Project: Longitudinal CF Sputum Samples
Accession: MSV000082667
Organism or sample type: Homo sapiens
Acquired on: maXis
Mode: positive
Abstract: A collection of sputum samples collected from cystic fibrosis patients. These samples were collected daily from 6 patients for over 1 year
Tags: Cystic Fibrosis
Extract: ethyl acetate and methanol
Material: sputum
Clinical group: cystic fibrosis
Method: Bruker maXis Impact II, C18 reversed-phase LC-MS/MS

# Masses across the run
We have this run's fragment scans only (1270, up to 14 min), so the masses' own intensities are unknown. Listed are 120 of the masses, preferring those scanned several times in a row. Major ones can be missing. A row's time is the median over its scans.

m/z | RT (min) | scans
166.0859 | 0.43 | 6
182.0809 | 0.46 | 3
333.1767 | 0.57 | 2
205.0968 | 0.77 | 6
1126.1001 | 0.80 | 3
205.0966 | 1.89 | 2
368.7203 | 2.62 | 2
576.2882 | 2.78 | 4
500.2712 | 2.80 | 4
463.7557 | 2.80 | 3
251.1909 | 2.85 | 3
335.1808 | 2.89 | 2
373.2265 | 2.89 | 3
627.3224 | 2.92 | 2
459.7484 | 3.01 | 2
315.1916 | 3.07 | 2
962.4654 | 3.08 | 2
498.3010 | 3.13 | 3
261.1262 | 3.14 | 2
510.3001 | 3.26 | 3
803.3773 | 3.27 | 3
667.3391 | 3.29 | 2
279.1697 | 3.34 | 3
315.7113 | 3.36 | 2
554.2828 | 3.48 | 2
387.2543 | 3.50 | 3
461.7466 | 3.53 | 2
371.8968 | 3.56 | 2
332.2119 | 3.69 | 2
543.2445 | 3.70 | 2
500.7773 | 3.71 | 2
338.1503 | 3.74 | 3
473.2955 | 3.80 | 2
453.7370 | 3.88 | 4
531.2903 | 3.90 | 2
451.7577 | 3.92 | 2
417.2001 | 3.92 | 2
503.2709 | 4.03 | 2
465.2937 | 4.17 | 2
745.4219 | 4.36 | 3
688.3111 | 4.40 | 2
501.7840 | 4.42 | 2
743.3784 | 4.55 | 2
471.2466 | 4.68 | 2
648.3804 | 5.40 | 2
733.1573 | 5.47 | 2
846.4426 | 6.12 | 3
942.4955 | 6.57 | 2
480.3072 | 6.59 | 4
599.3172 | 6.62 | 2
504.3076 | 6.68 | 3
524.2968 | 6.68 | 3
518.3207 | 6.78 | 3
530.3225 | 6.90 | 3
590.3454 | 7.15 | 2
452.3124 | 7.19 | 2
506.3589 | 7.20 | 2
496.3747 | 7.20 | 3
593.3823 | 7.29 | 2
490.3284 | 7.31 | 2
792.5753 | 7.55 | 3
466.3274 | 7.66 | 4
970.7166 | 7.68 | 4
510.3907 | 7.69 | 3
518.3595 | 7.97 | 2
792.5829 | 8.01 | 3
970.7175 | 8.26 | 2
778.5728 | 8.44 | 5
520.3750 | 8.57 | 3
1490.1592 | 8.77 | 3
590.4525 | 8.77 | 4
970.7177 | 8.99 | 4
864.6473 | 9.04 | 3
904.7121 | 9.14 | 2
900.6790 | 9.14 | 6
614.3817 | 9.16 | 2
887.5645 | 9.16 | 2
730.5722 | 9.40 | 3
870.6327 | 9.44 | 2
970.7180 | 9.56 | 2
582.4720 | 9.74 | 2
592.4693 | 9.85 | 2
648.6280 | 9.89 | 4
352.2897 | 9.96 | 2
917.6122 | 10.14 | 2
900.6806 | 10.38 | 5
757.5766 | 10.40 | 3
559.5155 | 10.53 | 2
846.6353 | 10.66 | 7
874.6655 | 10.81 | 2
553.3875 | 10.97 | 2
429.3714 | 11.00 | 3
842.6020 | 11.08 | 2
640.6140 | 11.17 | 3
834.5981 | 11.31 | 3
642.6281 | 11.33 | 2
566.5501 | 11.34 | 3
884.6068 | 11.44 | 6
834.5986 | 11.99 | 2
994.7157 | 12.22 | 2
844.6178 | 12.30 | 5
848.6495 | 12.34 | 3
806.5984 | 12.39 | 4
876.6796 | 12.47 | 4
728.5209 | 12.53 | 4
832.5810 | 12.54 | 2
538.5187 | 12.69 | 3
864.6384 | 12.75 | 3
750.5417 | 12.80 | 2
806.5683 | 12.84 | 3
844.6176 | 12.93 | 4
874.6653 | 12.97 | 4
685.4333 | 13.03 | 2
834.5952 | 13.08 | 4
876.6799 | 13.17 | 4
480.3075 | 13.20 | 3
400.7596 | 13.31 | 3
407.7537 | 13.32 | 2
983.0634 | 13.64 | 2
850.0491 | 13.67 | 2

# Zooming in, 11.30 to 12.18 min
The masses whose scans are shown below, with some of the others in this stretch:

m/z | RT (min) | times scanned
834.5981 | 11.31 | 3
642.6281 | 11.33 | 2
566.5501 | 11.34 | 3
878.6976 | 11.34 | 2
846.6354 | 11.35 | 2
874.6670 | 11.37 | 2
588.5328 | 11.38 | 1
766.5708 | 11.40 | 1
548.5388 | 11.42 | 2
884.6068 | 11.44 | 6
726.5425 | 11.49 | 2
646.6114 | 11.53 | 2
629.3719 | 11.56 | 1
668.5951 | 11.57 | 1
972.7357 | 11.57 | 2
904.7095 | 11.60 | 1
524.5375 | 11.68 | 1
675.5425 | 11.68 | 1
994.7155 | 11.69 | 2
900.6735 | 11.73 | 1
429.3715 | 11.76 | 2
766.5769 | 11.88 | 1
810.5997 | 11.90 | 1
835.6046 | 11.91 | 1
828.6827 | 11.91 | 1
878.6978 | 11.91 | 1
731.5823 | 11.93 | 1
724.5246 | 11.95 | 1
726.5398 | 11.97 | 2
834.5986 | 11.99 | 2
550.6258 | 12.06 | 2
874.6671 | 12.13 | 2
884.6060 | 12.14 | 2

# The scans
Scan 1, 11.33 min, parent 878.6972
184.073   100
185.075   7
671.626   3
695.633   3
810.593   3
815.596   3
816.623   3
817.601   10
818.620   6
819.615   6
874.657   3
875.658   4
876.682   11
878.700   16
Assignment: C52H97NO7P+; most likely C52H96NO7P as [M+H]+. No structure assigned.

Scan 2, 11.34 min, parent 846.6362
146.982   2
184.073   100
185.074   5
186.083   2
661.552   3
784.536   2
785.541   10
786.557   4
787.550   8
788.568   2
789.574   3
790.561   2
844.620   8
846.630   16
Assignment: Tentatively the lipid PC O-42:7 (C50H88NO7P, [M+H]+). This scan alone may not settle the call.

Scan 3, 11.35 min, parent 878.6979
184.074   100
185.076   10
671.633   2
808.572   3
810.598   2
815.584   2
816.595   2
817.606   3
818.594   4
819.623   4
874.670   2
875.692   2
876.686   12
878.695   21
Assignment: C52H97NO7P+; most likely C52H96NO7P as [M+H]+. No structure assigned. This scan alone may not settle the call.

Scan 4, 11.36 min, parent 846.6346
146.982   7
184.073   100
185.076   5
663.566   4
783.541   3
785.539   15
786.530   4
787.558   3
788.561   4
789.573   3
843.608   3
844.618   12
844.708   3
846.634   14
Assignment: Probably PC O-42:7, C50H88NO7P, as [M+H]+.

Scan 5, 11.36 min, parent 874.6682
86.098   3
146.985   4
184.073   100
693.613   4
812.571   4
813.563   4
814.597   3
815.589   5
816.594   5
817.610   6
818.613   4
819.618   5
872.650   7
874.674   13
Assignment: Tentatively the lipid PC O-44:7 (C52H92NO7P, [M+H]+). This scan alone may not settle the call.

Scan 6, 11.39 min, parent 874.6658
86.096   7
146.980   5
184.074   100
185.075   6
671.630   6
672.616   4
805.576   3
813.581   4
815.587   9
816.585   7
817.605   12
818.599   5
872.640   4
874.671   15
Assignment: Tentatively the lipid PC O-44:7 (C52H92NO7P, [M+H]+). This scan alone may not settle the call.

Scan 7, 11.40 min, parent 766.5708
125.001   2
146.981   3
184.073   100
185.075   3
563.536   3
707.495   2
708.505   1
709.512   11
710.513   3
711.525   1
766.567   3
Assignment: Best ion formula, uncertain: C44H81NO7P+. Class: Glycerophospholipids.

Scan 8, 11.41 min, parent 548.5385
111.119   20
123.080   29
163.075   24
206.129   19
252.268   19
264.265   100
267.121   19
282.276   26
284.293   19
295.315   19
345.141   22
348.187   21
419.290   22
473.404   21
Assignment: Best ion formula, uncertain: C36H70NO2+. Much of the strong signal is not assigned to this ion.

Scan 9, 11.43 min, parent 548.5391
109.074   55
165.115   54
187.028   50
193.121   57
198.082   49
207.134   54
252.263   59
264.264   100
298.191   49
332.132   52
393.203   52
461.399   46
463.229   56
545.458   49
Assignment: Best ion formula, uncertain: C36H70NO2+. Much of the strong signal is not assigned to this ion.

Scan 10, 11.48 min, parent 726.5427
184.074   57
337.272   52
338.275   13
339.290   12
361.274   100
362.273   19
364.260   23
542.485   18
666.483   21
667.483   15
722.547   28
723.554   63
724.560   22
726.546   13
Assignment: Best ion formula, uncertain: C41H77NO7P+.

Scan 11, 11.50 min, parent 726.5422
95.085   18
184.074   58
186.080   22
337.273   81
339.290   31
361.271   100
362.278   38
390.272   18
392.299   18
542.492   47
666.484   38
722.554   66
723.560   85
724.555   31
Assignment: Best ion formula, uncertain: C41H77NO7P+.

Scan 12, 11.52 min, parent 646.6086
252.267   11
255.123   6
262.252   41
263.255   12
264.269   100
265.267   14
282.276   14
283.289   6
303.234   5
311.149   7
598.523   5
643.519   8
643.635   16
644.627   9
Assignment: Probably Cer 42:3;O2, C42H79NO3, as [M+H]+. This scan alone may not settle the call.

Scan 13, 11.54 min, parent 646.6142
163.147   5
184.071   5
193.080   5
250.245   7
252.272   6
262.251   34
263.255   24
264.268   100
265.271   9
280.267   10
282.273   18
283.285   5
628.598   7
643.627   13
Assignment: Best ion formula, uncertain: C42H80NO3+. Class: Sphingolipids.

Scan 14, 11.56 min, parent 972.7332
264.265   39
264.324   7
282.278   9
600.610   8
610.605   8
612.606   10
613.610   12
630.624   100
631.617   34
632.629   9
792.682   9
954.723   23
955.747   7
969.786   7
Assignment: Ion formula C54H102NO13+; adduct and structure open. This scan alone may not settle the call.

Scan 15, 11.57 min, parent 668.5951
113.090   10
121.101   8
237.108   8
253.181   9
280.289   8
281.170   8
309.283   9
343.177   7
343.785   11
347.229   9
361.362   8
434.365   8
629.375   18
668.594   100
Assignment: Elutes with scan 12, and together they fit one molecule, C42H79NO3, as [M+H]+ there and [M+Na]+ here. That would make the ion C42H79NNaO3+.

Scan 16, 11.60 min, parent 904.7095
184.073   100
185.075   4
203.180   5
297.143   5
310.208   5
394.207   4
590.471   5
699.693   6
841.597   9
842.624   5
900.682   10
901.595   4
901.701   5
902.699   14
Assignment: Tentatively the lipid PC O-46:6 (C54H98NO7P, [M+H]+). This scan alone may not settle the call.

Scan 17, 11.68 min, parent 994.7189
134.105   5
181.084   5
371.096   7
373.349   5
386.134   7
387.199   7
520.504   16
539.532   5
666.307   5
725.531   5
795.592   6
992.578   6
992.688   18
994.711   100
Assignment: Best ion formula, uncertain: C54H101NNaO13+. This ion alone may not settle the call.

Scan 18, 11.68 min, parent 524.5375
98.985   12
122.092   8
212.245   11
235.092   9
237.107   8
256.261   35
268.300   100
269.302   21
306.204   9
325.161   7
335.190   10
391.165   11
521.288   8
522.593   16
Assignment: Ion formula C34H70NO2+; adduct and structure open. This scan alone may not settle the call. Much of the strong signal is not assigned to this ion.

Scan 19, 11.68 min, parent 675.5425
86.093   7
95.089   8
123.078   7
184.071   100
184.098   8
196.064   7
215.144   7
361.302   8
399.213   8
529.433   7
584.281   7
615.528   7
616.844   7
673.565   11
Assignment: Ion formula C37H76N2O6P+; adduct and structure open. Much of the strong signal is not assigned to this ion.

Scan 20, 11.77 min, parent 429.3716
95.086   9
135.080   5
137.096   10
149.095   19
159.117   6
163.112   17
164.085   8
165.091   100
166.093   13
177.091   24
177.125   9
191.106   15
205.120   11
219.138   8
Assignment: C29H49O2+; most likely C29H48O2 as [M+H]+. No structure assigned. Class: Prenol lipids.

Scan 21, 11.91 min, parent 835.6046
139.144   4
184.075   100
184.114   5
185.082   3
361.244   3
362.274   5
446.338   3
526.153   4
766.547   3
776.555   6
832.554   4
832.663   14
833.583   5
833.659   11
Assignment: Probably PC 40:6, C48H84NO8P, as [M+H]+. What was isolated is the M+1 isotope of that ion.

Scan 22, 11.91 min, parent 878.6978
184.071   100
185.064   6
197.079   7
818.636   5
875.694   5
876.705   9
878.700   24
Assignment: Best ion formula, uncertain: C52H97NO7P+.

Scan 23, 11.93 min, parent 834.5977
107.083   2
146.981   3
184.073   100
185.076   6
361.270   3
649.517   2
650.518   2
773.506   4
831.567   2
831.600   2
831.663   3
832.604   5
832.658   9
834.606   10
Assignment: C48H85NO8P+; most likely C48H84NO8P as [M+H]+. No structure assigned. This scan alone may not settle the call.

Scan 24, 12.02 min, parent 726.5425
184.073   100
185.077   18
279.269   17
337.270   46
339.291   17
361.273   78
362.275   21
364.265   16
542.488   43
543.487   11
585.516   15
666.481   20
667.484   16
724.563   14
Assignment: Best ion formula, uncertain: C41H77NO7P+. Class: Glycerophospholipids.

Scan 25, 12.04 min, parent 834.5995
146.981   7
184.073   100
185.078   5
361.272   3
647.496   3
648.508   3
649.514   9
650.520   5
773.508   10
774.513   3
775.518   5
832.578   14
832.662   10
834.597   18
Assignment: C48H85NO8P+; most likely C48H84NO8P as [M+H]+. No structure assigned.

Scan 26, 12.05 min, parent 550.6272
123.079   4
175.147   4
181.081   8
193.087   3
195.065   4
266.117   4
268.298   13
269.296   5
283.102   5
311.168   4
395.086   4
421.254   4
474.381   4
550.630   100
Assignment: Best ion formula, uncertain: C38H80N+.

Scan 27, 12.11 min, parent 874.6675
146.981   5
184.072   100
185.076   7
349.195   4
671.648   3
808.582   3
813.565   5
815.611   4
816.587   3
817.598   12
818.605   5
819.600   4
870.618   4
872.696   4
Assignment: Tentatively the lipid PC O-44:7 (C52H92NO7P, [M+H]+). This scan alone may not settle the call.

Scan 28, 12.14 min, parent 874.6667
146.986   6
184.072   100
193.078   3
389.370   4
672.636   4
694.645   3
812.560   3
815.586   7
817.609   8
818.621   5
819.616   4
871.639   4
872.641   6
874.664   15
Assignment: Best ion formula, uncertain: C52H93NO7P+. This scan alone may not settle the call.

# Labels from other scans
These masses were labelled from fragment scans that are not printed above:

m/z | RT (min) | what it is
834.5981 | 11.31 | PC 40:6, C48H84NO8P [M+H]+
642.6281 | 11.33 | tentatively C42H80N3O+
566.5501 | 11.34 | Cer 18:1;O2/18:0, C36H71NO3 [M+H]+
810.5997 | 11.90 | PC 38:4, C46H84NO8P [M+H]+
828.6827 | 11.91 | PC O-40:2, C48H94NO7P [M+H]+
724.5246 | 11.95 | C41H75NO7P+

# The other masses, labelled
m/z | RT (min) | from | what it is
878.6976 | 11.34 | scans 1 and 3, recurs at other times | probably C52H96NO7P [M+H]+ (perhaps background, or a peak's tail)
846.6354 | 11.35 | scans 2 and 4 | likely PC O-42:7, C50H88NO7P [M+H]+
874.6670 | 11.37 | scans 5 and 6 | tentatively PC O-44:7, C52H92NO7P [M+H]+
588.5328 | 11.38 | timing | probably [M+Na]+ of the molecule that gives 566.5501 (Cer 18:1;O2/18:0)
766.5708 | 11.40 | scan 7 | tentatively C44H81NO7P+
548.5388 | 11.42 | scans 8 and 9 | tentatively C36H70NO2+ (the spectrum may be mixed)
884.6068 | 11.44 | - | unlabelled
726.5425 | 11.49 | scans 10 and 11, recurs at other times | tentatively C41H77NO7P+ (perhaps background, or a peak's tail)
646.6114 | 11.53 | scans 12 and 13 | likely Cer 42:3;O2, C42H79NO3 [M+H]+
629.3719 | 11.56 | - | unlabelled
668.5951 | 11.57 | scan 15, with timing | probably [M+Na]+ of the molecule that gives 646.6114 (likely Cer 42:3;O2)
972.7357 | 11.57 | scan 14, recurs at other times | probably C54H102NO13+ (perhaps background, or a peak's tail)
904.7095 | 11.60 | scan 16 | tentatively PC O-46:6, C54H98NO7P [M+H]+
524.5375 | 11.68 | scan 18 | probably C34H70NO2+ (the spectrum may be mixed)
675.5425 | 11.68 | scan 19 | probably C37H76N2O6P+ (the spectrum may be mixed)
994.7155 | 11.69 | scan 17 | tentatively C54H101NNaO13+
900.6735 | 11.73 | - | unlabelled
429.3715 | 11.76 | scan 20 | probably C29H48O2 [M+H]+
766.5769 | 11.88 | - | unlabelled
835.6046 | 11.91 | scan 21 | perhaps an isotope peak of C48H85NO8P+
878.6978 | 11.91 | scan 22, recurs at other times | tentatively C52H97NO7P+ (perhaps background, or a peak's tail)
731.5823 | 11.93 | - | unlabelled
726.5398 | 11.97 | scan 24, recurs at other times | tentatively C41H77NO7P+ (perhaps background, or a peak's tail)
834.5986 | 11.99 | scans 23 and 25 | probably C48H84NO8P [M+H]+
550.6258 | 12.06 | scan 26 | tentatively C38H80N+
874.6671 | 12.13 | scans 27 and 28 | tentatively PC O-44:7, C52H92NO7P [M+H]+
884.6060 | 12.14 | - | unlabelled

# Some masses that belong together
- At 11.34 min, 2 masses probably come from one molecule, Cer 18:1;O2/18:0 (C36H71NO3): 566.5501 [M+H]+ and 588.5328 [M+Na]+.
- At 11.53 min, 2 masses probably come from one molecule, likely Cer 42:3;O2 (C42H79NO3): 646.6114 [M+H]+ and 668.5951 [M+Na]+.